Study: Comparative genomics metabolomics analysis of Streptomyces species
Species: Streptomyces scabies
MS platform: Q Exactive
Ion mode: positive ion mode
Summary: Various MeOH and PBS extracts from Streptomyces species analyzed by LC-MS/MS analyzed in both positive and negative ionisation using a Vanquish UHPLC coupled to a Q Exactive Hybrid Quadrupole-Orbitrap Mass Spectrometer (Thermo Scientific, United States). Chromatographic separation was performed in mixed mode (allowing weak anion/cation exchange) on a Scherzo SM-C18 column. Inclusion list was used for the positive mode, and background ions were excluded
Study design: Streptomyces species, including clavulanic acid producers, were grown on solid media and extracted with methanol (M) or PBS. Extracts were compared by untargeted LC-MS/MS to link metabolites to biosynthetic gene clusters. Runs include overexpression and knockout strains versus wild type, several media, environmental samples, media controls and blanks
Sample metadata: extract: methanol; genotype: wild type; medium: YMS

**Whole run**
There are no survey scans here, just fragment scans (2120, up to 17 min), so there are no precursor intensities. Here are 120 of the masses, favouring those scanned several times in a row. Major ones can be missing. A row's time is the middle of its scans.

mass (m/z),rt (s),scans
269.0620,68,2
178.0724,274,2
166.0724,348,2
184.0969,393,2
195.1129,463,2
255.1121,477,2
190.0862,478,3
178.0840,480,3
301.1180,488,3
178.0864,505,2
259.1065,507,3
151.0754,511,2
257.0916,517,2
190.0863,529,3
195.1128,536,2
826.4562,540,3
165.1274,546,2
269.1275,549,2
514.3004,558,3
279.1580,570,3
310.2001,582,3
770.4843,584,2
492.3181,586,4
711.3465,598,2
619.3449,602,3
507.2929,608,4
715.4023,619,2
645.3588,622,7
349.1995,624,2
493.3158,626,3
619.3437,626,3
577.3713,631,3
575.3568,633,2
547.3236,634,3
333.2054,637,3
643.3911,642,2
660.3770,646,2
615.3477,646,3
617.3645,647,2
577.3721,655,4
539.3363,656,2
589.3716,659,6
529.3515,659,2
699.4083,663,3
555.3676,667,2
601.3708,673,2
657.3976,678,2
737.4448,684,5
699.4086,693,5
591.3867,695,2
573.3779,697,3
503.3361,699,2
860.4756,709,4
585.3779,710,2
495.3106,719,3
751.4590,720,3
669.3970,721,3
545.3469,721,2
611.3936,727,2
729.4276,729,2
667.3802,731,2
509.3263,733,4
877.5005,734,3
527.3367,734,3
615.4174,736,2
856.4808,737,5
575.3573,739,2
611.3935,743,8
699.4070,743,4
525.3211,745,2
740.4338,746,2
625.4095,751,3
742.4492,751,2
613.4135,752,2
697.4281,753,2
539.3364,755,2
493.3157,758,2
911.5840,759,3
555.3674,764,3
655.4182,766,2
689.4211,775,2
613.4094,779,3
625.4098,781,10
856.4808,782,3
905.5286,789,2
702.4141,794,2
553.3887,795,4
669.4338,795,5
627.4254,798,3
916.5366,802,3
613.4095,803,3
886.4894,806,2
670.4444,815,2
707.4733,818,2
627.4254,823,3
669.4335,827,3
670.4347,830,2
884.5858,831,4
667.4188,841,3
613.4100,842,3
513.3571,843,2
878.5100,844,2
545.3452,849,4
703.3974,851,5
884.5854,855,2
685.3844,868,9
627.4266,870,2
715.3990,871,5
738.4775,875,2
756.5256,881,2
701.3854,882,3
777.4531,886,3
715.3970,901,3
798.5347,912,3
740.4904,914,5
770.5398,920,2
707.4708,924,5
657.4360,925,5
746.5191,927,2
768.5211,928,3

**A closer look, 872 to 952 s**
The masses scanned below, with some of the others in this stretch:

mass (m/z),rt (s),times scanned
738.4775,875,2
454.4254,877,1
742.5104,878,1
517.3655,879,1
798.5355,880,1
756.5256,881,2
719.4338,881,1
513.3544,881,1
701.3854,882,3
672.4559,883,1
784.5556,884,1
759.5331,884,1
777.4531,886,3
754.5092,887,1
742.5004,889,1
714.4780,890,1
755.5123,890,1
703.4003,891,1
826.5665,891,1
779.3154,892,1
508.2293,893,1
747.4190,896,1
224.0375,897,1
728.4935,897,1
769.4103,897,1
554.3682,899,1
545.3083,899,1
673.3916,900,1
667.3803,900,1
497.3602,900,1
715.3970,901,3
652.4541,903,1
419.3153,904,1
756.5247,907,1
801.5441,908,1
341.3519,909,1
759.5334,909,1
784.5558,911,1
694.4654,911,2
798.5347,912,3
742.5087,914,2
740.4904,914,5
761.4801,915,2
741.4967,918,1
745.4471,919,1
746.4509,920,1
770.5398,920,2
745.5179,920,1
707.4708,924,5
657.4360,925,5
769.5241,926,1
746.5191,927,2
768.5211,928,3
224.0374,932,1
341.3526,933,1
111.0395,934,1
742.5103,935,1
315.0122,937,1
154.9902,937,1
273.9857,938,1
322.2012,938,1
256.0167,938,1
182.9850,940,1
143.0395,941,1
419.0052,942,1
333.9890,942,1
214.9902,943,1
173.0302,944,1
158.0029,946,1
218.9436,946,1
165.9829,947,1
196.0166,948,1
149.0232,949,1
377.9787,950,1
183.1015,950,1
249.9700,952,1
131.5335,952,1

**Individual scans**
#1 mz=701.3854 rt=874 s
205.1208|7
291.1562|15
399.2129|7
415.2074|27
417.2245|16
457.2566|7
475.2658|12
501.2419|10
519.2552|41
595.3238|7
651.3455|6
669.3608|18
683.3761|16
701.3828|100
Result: Precursor loses H2O to 683.3761, CH4O to 669.3608.

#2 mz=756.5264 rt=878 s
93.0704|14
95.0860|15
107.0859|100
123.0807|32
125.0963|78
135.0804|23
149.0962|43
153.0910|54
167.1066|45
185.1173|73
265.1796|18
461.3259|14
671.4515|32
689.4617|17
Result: Likely formula C41H70O11 ([M+NH4]+, ion C41H74NO11+). Estimated probability 1.00.
Ranked candidates for C41H70O11 [M+NH4]+: COC1CC(CC2CCC(C)C(C(C)C(=O)O)O2)OC2(OC(C)(C3CCC(C)(C4OC(C5OC(CO)(OC)C(C)CC5C)CC4C)O3)CC2C)C1C, p=8%; COCC1(O)OC(C2CC(C)C(C3(C)CCC(C4(C)CC(C)C5(OC(CC6CCC(C)C(C(C)C(=O)O)O6)CC(OC)C5C)O4)O3)O2)C(C)CC1C, p=4%; COC(=O)C(C)C1OC(CC2CC(OC)C(C)C3(O2)OC(C)(C2CCC(C)(C4OC(C5OC(O)(CO)C(C)CC5C)CC4C)O2)CC3C)CCC1C (in silico), p=4%; COC1CC(CC(O)CCC(C)C=C(C)C(=O)O)OC2(OC(C)(C3CCC(C)(C4OC(C5OC(OC)(OC)C(C)CC5C)CC4C)O3)CC2C)C1C, p=4%; other, p=80%
Peak assignments: 93.0704 C7H9+; 95.0860 C7H11+; 107.0859 C8H11+; 123.0807 C8H11O+; 125.0963 C8H13O+; 135.0804 C9H11O+; 149.0962 C10H13O+; 153.0910 C9H13O2+; 167.1066 C10H15O2+; 185.1173 C10H17O3+; 265.1796 C16H25O3+; 461.3259 C28H45O5+; 671.4515 C40H63O8+; 689.4617 C40H65O9+

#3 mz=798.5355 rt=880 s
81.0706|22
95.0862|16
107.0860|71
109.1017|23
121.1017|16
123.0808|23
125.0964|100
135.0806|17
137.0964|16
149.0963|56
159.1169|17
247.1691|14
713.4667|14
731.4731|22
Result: [M+NH4]+ of C43H72O12; a weak lead is CCC(=O)OC1(CO)OC(C2CC(C)C(C3(C)CCC(C4(C)CC(C)C5(OC(CC6CCC(C)C(C(C)C(=O)O)O6)CC(OC)C5C)O4)O3)O2)C(C)CC1C or something close to it. Estimated probability 0.51.
Peak assignments: 81.0706 C6H9+; 95.0862 C7H11+; 107.0860 C8H11+; 109.1017 C8H13+; 121.1017 C9H13+; 123.0808 C8H11O+; 125.0964 C8H13O+; 135.0806 C9H11O+; 137.0964 C9H13O+; 149.0963 C10H13O+; 159.1169 C12H15+; 247.1691 C16H23O2+; 731.4731 C42H67O10+

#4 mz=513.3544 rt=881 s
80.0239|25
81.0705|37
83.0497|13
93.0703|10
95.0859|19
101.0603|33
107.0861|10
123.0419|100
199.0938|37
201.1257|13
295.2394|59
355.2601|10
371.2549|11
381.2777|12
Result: Small ions: 107.0861 C8H11+, 101.0603 C5H9O2+, 95.0859 C7H11+, 93.0703 C7H9+, 83.0497 C5H7O+, 81.0705 C6H9+. Ranked ion formulas (unconfirmed): C30H50NaO5+, score 0.33.

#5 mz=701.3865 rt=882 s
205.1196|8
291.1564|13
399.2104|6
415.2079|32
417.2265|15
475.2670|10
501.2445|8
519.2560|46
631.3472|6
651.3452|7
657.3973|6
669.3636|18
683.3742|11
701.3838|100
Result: Precursor loses CO2 to 657.3973.

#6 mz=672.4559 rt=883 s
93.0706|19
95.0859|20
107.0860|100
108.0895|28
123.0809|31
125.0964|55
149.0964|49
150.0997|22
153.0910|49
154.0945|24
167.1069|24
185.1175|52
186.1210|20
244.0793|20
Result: Small ions: 167.1069 C10H15O2+, 149.0964 C10H13O+, 125.0964 C8H13O+, 123.0809 C8H11O+, 107.0860 C8H11+, 95.0859 C7H11+. Ranked ion formulas (unconfirmed): C34H68NNaO8P+, score 0.39.

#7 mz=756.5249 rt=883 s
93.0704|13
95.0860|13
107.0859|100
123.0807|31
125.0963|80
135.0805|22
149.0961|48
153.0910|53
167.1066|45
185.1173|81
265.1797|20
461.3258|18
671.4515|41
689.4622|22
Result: Likely formula C41H70O11 ([M+NH4]+, ion C41H74NO11+). Estimated probability 1.00.
Ranked candidates for C41H70O11 [M+NH4]+: COC1CC(CC2CCC(C)C(C(C)C(=O)O)O2)OC2(OC(C)(C3CCC(C)(C4OC(C5OC(CO)(OC)C(C)CC5C)CC4C)O3)CC2C)C1C, p=8%; COCC1(O)OC(C2CC(C)C(C3(C)CCC(C4(C)CC(C)C5(OC(CC6CCC(C)C(C(C)C(=O)O)O6)CC(OC)C5C)O4)O3)O2)C(C)CC1C, p=4%; COC(=O)C(C)C1OC(CC2CC(OC)C(C)C3(O2)OC(C)(C2CCC(C)(C4OC(C5OC(O)(CO)C(C)CC5C)CC4C)O2)CC3C)CCC1C (in silico), p=4%; COC1CC(CC(O)CCC(C)C=C(C)C(=O)O)OC2(OC(C)(C3CCC(C)(C4OC(C5OC(OC)(OC)C(C)CC5C)CC4C)O3)CC2C)C1C, p=4%; other, p=80%
Peak assignments: 93.0704 C7H9+; 95.0860 C7H11+; 107.0859 C8H11+; 123.0807 C8H11O+; 125.0963 C8H13O+; 135.0805 C9H11O+; 149.0961 C10H13O+; 153.0910 C9H13O2+; 167.1066 C10H15O2+; 185.1173 C10H17O3+; 265.1797 C16H25O3+; 461.3258 C28H45O5+; 671.4515 C40H63O8+; 689.4622 C40H65O9+

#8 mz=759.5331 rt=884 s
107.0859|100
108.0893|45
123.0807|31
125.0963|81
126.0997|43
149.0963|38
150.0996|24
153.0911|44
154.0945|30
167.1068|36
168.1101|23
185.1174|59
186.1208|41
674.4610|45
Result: Small ions: 149.0963 C10H13O+, 125.0963 C8H13O+, 123.0807 C8H11O+, 107.0859 C8H11+.

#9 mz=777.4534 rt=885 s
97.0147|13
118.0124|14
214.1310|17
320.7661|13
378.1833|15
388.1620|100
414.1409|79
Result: Tentative composition C41H70KO11+. Another ion of the same compound would help confirm this.

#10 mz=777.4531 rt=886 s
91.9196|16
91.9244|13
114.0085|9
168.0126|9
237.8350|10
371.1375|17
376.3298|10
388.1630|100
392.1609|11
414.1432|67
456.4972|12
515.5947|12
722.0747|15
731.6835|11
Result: Tentative composition C41H70KO11+. Another ion of the same compound would help confirm this.

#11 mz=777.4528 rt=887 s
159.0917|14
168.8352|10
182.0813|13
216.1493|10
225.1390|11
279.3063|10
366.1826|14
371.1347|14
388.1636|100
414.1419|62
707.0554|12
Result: Tentative composition C41H70KO11+. Another ion of the same compound would help confirm this.

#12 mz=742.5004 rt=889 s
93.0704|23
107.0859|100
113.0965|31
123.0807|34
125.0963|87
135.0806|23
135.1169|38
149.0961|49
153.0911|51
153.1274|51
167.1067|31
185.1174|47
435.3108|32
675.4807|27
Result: Small ions: 153.1274 C10H17O+, 149.0961 C10H13O+, 135.1169 C10H15+, 135.0806 C9H11O+, 125.0963 C8H13O+, 123.0807 C8H11O+, 113.0965 C7H13O+, 107.0859 C8H11+, 93.0704 C7H9+. Ranked ion formulas (unconfirmed): C42H68N3O8+, score 0.24.

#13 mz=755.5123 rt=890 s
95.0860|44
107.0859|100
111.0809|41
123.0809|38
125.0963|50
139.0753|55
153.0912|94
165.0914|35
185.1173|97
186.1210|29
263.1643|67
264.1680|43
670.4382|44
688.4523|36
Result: Likely formula C41H68O11 ([M+NH4]+, ion C41H72NO11+). What was isolated is the M+1 isotope of that ion. Estimated probability 0.90.

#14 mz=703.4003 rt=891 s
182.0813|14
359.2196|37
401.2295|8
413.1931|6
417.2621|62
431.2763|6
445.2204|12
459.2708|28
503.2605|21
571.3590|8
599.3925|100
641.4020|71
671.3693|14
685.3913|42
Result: Precursor loses H2O to 685.3913.

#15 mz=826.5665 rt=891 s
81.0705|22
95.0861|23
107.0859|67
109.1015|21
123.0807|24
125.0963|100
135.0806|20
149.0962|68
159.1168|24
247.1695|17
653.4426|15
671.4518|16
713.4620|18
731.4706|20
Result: [M+NH4]+ of C45H76O12; a weak lead is COC1CC(CC2CCC(C)C(C(C)C(=O)O)O2)OC2(OC(C)(C3CCC(C)(C4OC(C5OC(COC(=O)C(C)C)(OC)C(C)CC5C)CC4C)O3)CC2C)C1C or something close to it. Estimated probability 0.50.
Ranked candidates for C45H76O12 [M+NH4]+: COC1CC(CC2CCC(C)C(C(C)C(=O)O)O2)OC2(OC(C)(C3CCC(C)(C4OC(C5OC(COC(=O)C(C)C)(OC)C(C)CC5C)CC4C)O3)CC2C)C1C, p=18%; COC(=O)C(C)C1OC(CC2CC(OC)C(C)C3(O2)OC(C)(C2CCC(C)(C4OC(C5OC(O)(COC(=O)C(C)C)C(C)CC5C)CC4C)O2)CC3C)CCC1C (in silico), p=3%; other, p=79%
Peak assignments: 81.0705 C6H9+; 95.0861 C7H11+; 107.0859 C8H11+; 109.1015 C8H13+; 123.0807 C8H11O+; 125.0963 C8H13O+; 135.0806 C9H11O+; 149.0962 C10H13O+; 159.1168 C12H15+; 247.1695 C16H23O2+; 713.4620 C42H65O9+

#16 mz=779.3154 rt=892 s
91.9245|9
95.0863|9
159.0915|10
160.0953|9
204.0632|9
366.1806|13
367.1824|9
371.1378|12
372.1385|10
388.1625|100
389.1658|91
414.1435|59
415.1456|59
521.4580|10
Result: Small ions: 159.0915 C10H11N2+.

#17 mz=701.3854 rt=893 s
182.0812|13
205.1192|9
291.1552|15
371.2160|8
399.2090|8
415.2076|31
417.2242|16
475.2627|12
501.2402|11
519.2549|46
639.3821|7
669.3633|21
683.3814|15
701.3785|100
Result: No annotation.

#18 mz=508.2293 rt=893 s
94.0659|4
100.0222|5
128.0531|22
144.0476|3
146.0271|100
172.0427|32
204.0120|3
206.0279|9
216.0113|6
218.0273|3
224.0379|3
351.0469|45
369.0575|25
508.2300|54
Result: Ranked ion formulas (unconfirmed): C25H38N3O4S2+, score 0.10.

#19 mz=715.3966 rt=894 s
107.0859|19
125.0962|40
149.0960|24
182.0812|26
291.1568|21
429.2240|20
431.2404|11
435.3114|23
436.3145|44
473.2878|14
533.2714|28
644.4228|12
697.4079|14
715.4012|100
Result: Small ions: 149.0960 C10H13O+, 125.0962 C8H13O+, 107.0859 C8H11+.

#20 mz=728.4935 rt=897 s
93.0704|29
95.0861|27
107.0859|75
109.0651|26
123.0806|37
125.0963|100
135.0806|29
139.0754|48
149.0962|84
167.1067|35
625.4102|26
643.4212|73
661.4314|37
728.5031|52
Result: Ranked ion formulas (unconfirmed): C39H70NO11+, score 0.74. Under C39H70NO11+: assigned ions: 661.4314 C38H61O9+, 643.4212 C38H59O8+, 625.4102 C38H57O7+, 167.1067 C10H15O2+, 149.0962 C10H13O+, 139.0754 C8H11O2+, 135.0806 C9H11O+, 125.0963 C8H13O+, 123.0806 C8H11O+, 109.0651 C7H9O+, 107.0859 C8H11+, 95.0861 C7H11+, 93.0704 C7H9+.

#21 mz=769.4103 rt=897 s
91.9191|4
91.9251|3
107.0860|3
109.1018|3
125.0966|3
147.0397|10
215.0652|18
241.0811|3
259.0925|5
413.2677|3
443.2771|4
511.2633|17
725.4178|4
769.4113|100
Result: Small ions: 125.0966 C8H13O+, 109.1018 C8H13+, 107.0860 C8H11+.

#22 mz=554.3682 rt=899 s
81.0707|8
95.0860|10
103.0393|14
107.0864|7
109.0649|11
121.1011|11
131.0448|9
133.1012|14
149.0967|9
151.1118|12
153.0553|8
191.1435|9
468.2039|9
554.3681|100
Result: Small ions: 153.0553 C8H9O3+, 151.1118 C10H15O+, 149.0967 C10H13O+, 133.1012 C10H13+, 121.1011 C9H13+, 109.0649 C7H9O+, 103.0393 C4H7O3+, 95.0860 C7H11+.

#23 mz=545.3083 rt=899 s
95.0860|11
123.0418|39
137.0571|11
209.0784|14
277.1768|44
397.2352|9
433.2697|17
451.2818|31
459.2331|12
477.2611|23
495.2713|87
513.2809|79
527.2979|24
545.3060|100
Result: Precursor loses H2O to 527.2979. Small ions: 95.0860 C7H11+.

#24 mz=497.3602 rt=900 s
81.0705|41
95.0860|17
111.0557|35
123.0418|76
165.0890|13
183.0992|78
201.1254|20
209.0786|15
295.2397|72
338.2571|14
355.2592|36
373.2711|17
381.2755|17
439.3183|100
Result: Small ions: 111.0557 C5H7N2O+, 95.0860 C7H11+. Ranked ion formulas (unconfirmed): C30H50NaO4+, score 0.27.

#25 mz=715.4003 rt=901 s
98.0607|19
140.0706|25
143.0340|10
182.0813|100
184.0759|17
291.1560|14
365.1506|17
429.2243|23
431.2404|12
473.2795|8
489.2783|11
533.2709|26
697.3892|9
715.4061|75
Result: Small ions: 143.0340 C6H7O4+, 140.0706 C7H10NO2+.

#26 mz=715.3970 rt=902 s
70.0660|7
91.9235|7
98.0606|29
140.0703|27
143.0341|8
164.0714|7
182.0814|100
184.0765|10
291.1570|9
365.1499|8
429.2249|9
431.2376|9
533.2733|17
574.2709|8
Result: Small ions: 143.0341 C6H7O4+, 98.0606 C5H8NO+.

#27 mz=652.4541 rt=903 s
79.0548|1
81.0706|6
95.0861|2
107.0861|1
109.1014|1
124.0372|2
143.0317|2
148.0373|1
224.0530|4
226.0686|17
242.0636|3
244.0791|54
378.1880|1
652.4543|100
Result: Likely formula C38H63NO6 ([M+Na]+, ion C38H63NNaO6+). Estimated probability 0.87.
Peak assignments: 81.0706 C6H9+; 143.0317 C4H8NaO4+; 224.0530 C8H11NNaO5+; 226.0686 C8H13NNaO5+; 242.0636 C8H13NNaO6+; 244.0791 C8H15NNaO6+; 652.4543 C38H63NNaO6+ (precursor)

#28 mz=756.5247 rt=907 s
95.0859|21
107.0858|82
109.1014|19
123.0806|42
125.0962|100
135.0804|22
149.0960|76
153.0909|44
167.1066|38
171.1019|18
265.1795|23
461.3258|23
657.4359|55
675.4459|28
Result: [M+NH4]+ of C41H70O11; a weak lead is COCC1(O)OC(C2CC(C)C(C3(C)CCC(C4(C)CC(C)C5(OC(CC6CCC(C)C(C(C)C(=O)O)O6)CC(OC)C5C)O4)O3)O2)C(C)CC1C or something close to it. Estimated probability 0.52.
Peak assignments: 95.0859 C7H11+; 107.0858 C8H11+; 109.1014 C8H13+; 123.0806 C8H11O+; 125.0962 C8H13O+; 135.0804 C9H11O+; 149.0960 C10H13O+; 153.0909 C9H13O2+; 167.1066 C10H15O2+; 171.1019 C9H15O3+; 265.1795 C16H25O3+; 461.3258 C28H45O5+; 657.4359 C39H61O8+; 675.4459 C39H63O9+

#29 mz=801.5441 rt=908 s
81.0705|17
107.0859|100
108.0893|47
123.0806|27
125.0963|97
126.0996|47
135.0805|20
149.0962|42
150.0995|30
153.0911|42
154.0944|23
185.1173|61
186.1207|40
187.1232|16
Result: Tentative composition C42H77N2O12+. Another ion of the same compound would help confirm this. Estimated probability 0.70.
Peak assignments: 81.0705 C6H9+; 107.0859 C8H11+; 123.0806 C8H11O+; 125.0963 C8H13O+; 135.0805 C9H11O+; 149.0962 C10H13O+; 153.0911 C9H13O2+; 185.1173 C10H17O3+

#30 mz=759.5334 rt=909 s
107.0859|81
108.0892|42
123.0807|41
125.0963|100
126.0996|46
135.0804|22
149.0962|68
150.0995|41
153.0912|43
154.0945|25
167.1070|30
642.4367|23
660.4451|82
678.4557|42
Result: Small ions: 167.1070 C10H15O2+, 153.0912 C9H13O2+, 149.0962 C10H13O+, 135.0804 C9H11O+, 125.0963 C8H13O+, 123.0807 C8H11O+, 107.0859 C8H11+.

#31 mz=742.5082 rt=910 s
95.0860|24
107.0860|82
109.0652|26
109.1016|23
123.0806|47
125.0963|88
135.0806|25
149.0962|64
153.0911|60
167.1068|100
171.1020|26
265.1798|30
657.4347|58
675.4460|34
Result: Tentatively Nigericin, COC1CC(CC2CCC(C)C(C(C)C(=O)O)O2)OC2(OC(C)(C3CCC(C)(C4OC(C5OC(O)(CO)C(C)CC5C)CC4C)O3)CC2C)C1C (C40H68O11, [M+NH4]+). Estimated probability 0.53.
Ranked candidates for C40H68O11 [M+NH4]+: Nigericin, COC1CC(CC2CCC(C)C(C(C)C(=O)O)O2)OC2(OC(C)(C3CCC(C)(C4OC(C5OC(O)(CO)C(C)CC5C)CC4C)O3)CC2C)C1C, p=53%; Abierixin, COC1CC(CC(O)CCC(C)C=C(C)C(=O)O)OC2(OC(C)(C3CCC(C)(C4OC(C5OC(O)(CO)C(C)CC5C)CC4C)O3)CC2C)C1C, p=12%; CC1CC(C)C(O)(CO)OC1C1CC(C)C(C2(C)CCC(C3(C)CC(C)C4(OC(CC5CCC(C)C(C(C)C(=O)O)O5)CC(CO)C4C)O3)O2)O1, p=4%; other, p=31%
Peak assignments: 95.0860 C7H11+; 107.0860 C8H11+; 109.0652 C7H9O+; 109.1016 C8H13+; 123.0806 C8H11O+; 125.0963 C8H13O+; 135.0806 C9H11O+; 149.0962 C10H13O+; 153.0911 C9H13O2+; 167.1068 C10H15O2+; 171.1020 C9H15O3+; 265.1798 C16H25O3+; 675.4460 C39H63O9+

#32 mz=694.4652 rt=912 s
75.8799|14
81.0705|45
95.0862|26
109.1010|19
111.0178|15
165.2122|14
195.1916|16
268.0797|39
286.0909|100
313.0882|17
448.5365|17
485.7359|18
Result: Tentative composition C40H65NNaO7+. Estimated probability 0.58.
Peak assignments: 81.0705 C6H9+; 95.0862 C7H11+; 109.1010 C8H13+; 268.0797 C10H15NNaO6+; 286.0909 C10H17NNaO7+

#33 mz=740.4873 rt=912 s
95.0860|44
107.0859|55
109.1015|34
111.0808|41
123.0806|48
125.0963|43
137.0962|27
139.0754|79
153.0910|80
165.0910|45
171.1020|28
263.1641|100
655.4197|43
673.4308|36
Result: Small ions: 171.1020 C9H15O3+, 137.0962 C9H13O+, 125.0963 C8H13O+, 123.0806 C8H11O+, 111.0808 C7H11O+, 109.1015 C8H13+, 107.0859 C8H11+, 95.0860 C7H11+. Ranked ion formulas (unconfirmed): C40H71NO9P+, score 0.31; C47H66NO6+, score 0.13.

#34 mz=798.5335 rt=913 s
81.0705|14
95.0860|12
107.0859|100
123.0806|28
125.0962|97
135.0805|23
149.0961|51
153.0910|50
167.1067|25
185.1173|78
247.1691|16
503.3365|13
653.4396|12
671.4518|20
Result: [M+NH4]+ of C43H72O12; a weak lead is COC(=O)C(C)C1OC(CC2CC(OC)C(C)C3(O2)OC(C)(C2CCC(C)(C4OC(C5OC(O)(COC(C)=O)C(C)CC5C)CC4C)O2)CC3C)CCC1C or something close to it. Estimated probability 0.52.
Ranked candidates for C43H72O12 [M+NH4]+: COC(=O)C(C)C1OC(CC2CC(OC)C(C)C3(O2)OC(C)(C2CCC(C)(C4OC(C5OC(O)(COC(C)=O)C(C)CC5C)CC4C)O2)CC3C)CCC1C, p=27%; COC1CC(CC2CCC(C)C(C(C)C(=O)O)O2)OC2(OC(C)(C3CCC(C)(C4OC(C5OC(COC(C)=O)(OC)C(C)CC5C)CC4C)O3)CC2C)C1C (in silico), p=3%; other, p=70%
Peak assignments: 81.0705 C6H9+; 95.0860 C7H11+; 107.0859 C8H11+; 123.0806 C8H11O+; 125.0962 C8H13O+; 135.0805 C9H11O+; 149.0961 C10H13O+; 153.0910 C9H13O2+; 167.1067 C10H15O2+; 185.1173 C10H17O3+; 247.1691 C16H23O2+; 503.3365 C30H47O6+; 671.4518 C40H63O8+

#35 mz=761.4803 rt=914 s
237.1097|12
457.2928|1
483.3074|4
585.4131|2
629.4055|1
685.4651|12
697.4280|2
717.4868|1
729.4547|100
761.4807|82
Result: [M+Na]+ of C41H70O11; a weak lead is COC1CC(CC2CCC(C)C(C(C)C(=O)O)O2)OC2(OC(C)(C3CCC(C)(C4OC(C5OC(CO)(OC)C(C)CC5C)CC4C)O3)CC2C)C1C or something close to it. Estimated probability 0.51.
Ranked candidates for C41H70O11 [M+Na]+: COC1CC(CC2CCC(C)C(C(C)C(=O)O)O2)OC2(OC(C)(C3CCC(C)(C4OC(C5OC(CO)(OC)C(C)CC5C)CC4C)O3)CC2C)C1C, p=9%; COC1CC(CC2CCC(C)C(C(C)C(=O)O)O2)OC2(OC(C)(C3CCC(C)(C4OC(C5OC(OC)(OC)C(C)CC5C)CC4C)O3)CC2C)C1C (in silico), p=4%; other, p=87%
Peak assignments: 237.1097 C11H18NaO4+; 685.4651 C39H66NaO8+; 729.4547 C40H66NaO10+; 761.4807 C41H70NaO11+ (precursor)

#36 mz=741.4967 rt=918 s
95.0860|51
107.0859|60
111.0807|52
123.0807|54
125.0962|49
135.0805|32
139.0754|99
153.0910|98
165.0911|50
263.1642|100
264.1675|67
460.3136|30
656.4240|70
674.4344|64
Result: Likely formula C40H66O11 ([M+NH4]+, ion C40H70NO11+). What was isolated is the M+1 isotope of that ion. Estimated probability 0.82.

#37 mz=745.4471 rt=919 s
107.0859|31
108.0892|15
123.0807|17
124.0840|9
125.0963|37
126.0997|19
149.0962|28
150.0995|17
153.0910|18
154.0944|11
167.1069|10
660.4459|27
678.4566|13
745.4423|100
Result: Small ions: 167.1069 C10H15O2+, 149.0962 C10H13O+, 125.0963 C8H13O+, 123.0807 C8H11O+, 107.0859 C8H11+.

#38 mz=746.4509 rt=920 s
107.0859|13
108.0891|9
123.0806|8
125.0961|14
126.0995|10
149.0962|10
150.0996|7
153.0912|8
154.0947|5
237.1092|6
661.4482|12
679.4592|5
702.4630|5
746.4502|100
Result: Precursor loses CO2 to 702.4630. Small ions: 153.0912 C9H13O2+, 149.0962 C10H13O+, 125.0961 C8H13O+, 123.0806 C8H11O+, 107.0859 C8H11+.

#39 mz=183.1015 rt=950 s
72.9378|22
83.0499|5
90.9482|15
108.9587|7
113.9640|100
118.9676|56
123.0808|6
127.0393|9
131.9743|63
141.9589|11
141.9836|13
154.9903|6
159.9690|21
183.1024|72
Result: Likely formula C10H14O3 ([M+H]+, ion C10H15O3+). Some main peaks are unassigned, so the spectrum may be mixed.

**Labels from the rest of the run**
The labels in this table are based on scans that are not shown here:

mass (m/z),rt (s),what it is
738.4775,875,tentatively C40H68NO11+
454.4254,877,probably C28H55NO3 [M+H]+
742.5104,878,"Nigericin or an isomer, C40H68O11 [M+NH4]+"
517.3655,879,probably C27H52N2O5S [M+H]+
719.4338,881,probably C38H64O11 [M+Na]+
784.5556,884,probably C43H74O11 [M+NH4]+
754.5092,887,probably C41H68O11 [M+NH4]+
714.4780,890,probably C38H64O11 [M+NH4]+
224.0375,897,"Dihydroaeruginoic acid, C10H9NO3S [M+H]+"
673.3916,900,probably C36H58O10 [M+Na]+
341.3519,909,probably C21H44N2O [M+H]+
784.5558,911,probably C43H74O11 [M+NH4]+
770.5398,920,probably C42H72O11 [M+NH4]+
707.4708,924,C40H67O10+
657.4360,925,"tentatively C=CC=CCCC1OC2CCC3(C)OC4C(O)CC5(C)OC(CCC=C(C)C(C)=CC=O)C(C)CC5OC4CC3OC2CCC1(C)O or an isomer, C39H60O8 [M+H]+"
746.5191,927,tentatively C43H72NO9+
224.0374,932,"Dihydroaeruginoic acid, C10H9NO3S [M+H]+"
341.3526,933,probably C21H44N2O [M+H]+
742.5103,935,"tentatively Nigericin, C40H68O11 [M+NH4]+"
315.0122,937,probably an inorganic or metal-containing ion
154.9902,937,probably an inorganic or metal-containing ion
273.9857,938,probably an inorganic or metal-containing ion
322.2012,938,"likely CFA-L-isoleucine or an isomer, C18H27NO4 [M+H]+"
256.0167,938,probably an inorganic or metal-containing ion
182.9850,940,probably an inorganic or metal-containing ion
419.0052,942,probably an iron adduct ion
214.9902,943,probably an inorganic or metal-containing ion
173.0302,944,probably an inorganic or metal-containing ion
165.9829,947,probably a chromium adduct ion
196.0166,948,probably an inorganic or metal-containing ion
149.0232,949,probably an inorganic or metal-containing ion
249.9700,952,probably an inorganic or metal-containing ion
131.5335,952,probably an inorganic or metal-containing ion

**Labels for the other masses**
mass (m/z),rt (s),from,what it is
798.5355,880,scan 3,"tentatively CCC(=O)OC1(CO)OC(C2CC(C)C(C3(C)CCC(C4(C)CC(C)C5(OC(CC6CCC(C)C(C(C)C(=O)O)O6)CC(OC)C5C)O4)O3)O2)C(C)CC1C or an isomer, C43H72O12 [M+NH4]+"
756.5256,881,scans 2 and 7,probably C41H70O11 [M+NH4]+
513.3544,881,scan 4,unassigned
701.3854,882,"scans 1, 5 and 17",unassigned
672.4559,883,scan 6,unassigned
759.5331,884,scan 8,unassigned
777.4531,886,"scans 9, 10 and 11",tentatively C41H70KO11+
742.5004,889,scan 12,unassigned
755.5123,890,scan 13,perhaps an isotope peak of C41H72NO11+
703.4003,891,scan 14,unassigned
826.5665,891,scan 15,"tentatively COC1CC(CC2CCC(C)C(C(C)C(=O)O)O2)OC2(OC(C)(C3CCC(C)(C4OC(C5OC(COC(=O)C(C)C)(OC)C(C)CC5C)CC4C)O3)CC2C)C1C or an isomer, C45H76O12 [M+NH4]+"
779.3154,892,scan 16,unassigned
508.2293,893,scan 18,unassigned
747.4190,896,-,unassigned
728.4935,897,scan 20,unassigned
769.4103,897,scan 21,unassigned
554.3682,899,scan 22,unassigned
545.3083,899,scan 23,unassigned
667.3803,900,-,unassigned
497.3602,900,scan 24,unassigned
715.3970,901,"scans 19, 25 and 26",unassigned
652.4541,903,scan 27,probably C38H63NO6 [M+Na]+
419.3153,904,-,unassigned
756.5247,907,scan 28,"tentatively COCC1(O)OC(C2CC(C)C(C3(C)CCC(C4(C)CC(C)C5(OC(CC6CCC(C)C(C(C)C(=O)O)O6)CC(OC)C5C)O4)O3)O2)C(C)CC1C or an isomer, C41H70O11 [M+NH4]+"
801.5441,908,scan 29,tentatively C42H77N2O12+
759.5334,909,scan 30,unassigned
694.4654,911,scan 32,tentatively C40H65NNaO7+
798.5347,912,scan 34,"tentatively COC(=O)C(C)C1OC(CC2CC(OC)C(C)C3(O2)OC(C)(C2CCC(C)(C4OC(C5OC(O)(COC(C)=O)C(C)CC5C)CC4C)O2)CC3C)CCC1C or an isomer, C43H72O12 [M+NH4]+"
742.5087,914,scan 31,"tentatively Nigericin, C40H68O11 [M+NH4]+"
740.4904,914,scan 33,unassigned
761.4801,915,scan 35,"tentatively COC1CC(CC2CCC(C)C(C(C)C(=O)O)O2)OC2(OC(C)(C3CCC(C)(C4OC(C5OC(CO)(OC)C(C)CC5C)CC4C)O3)CC2C)C1C or an isomer, C41H70O11 [M+Na]+"
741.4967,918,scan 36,perhaps an isotope peak of C40H70NO11+
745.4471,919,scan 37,unassigned
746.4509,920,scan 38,unassigned
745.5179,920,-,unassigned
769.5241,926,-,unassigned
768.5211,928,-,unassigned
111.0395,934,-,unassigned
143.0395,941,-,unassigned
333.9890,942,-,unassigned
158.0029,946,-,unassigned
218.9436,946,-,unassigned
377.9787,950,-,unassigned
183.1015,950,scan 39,probably C10H14O3 [M+H]+ (the spectrum may be mixed)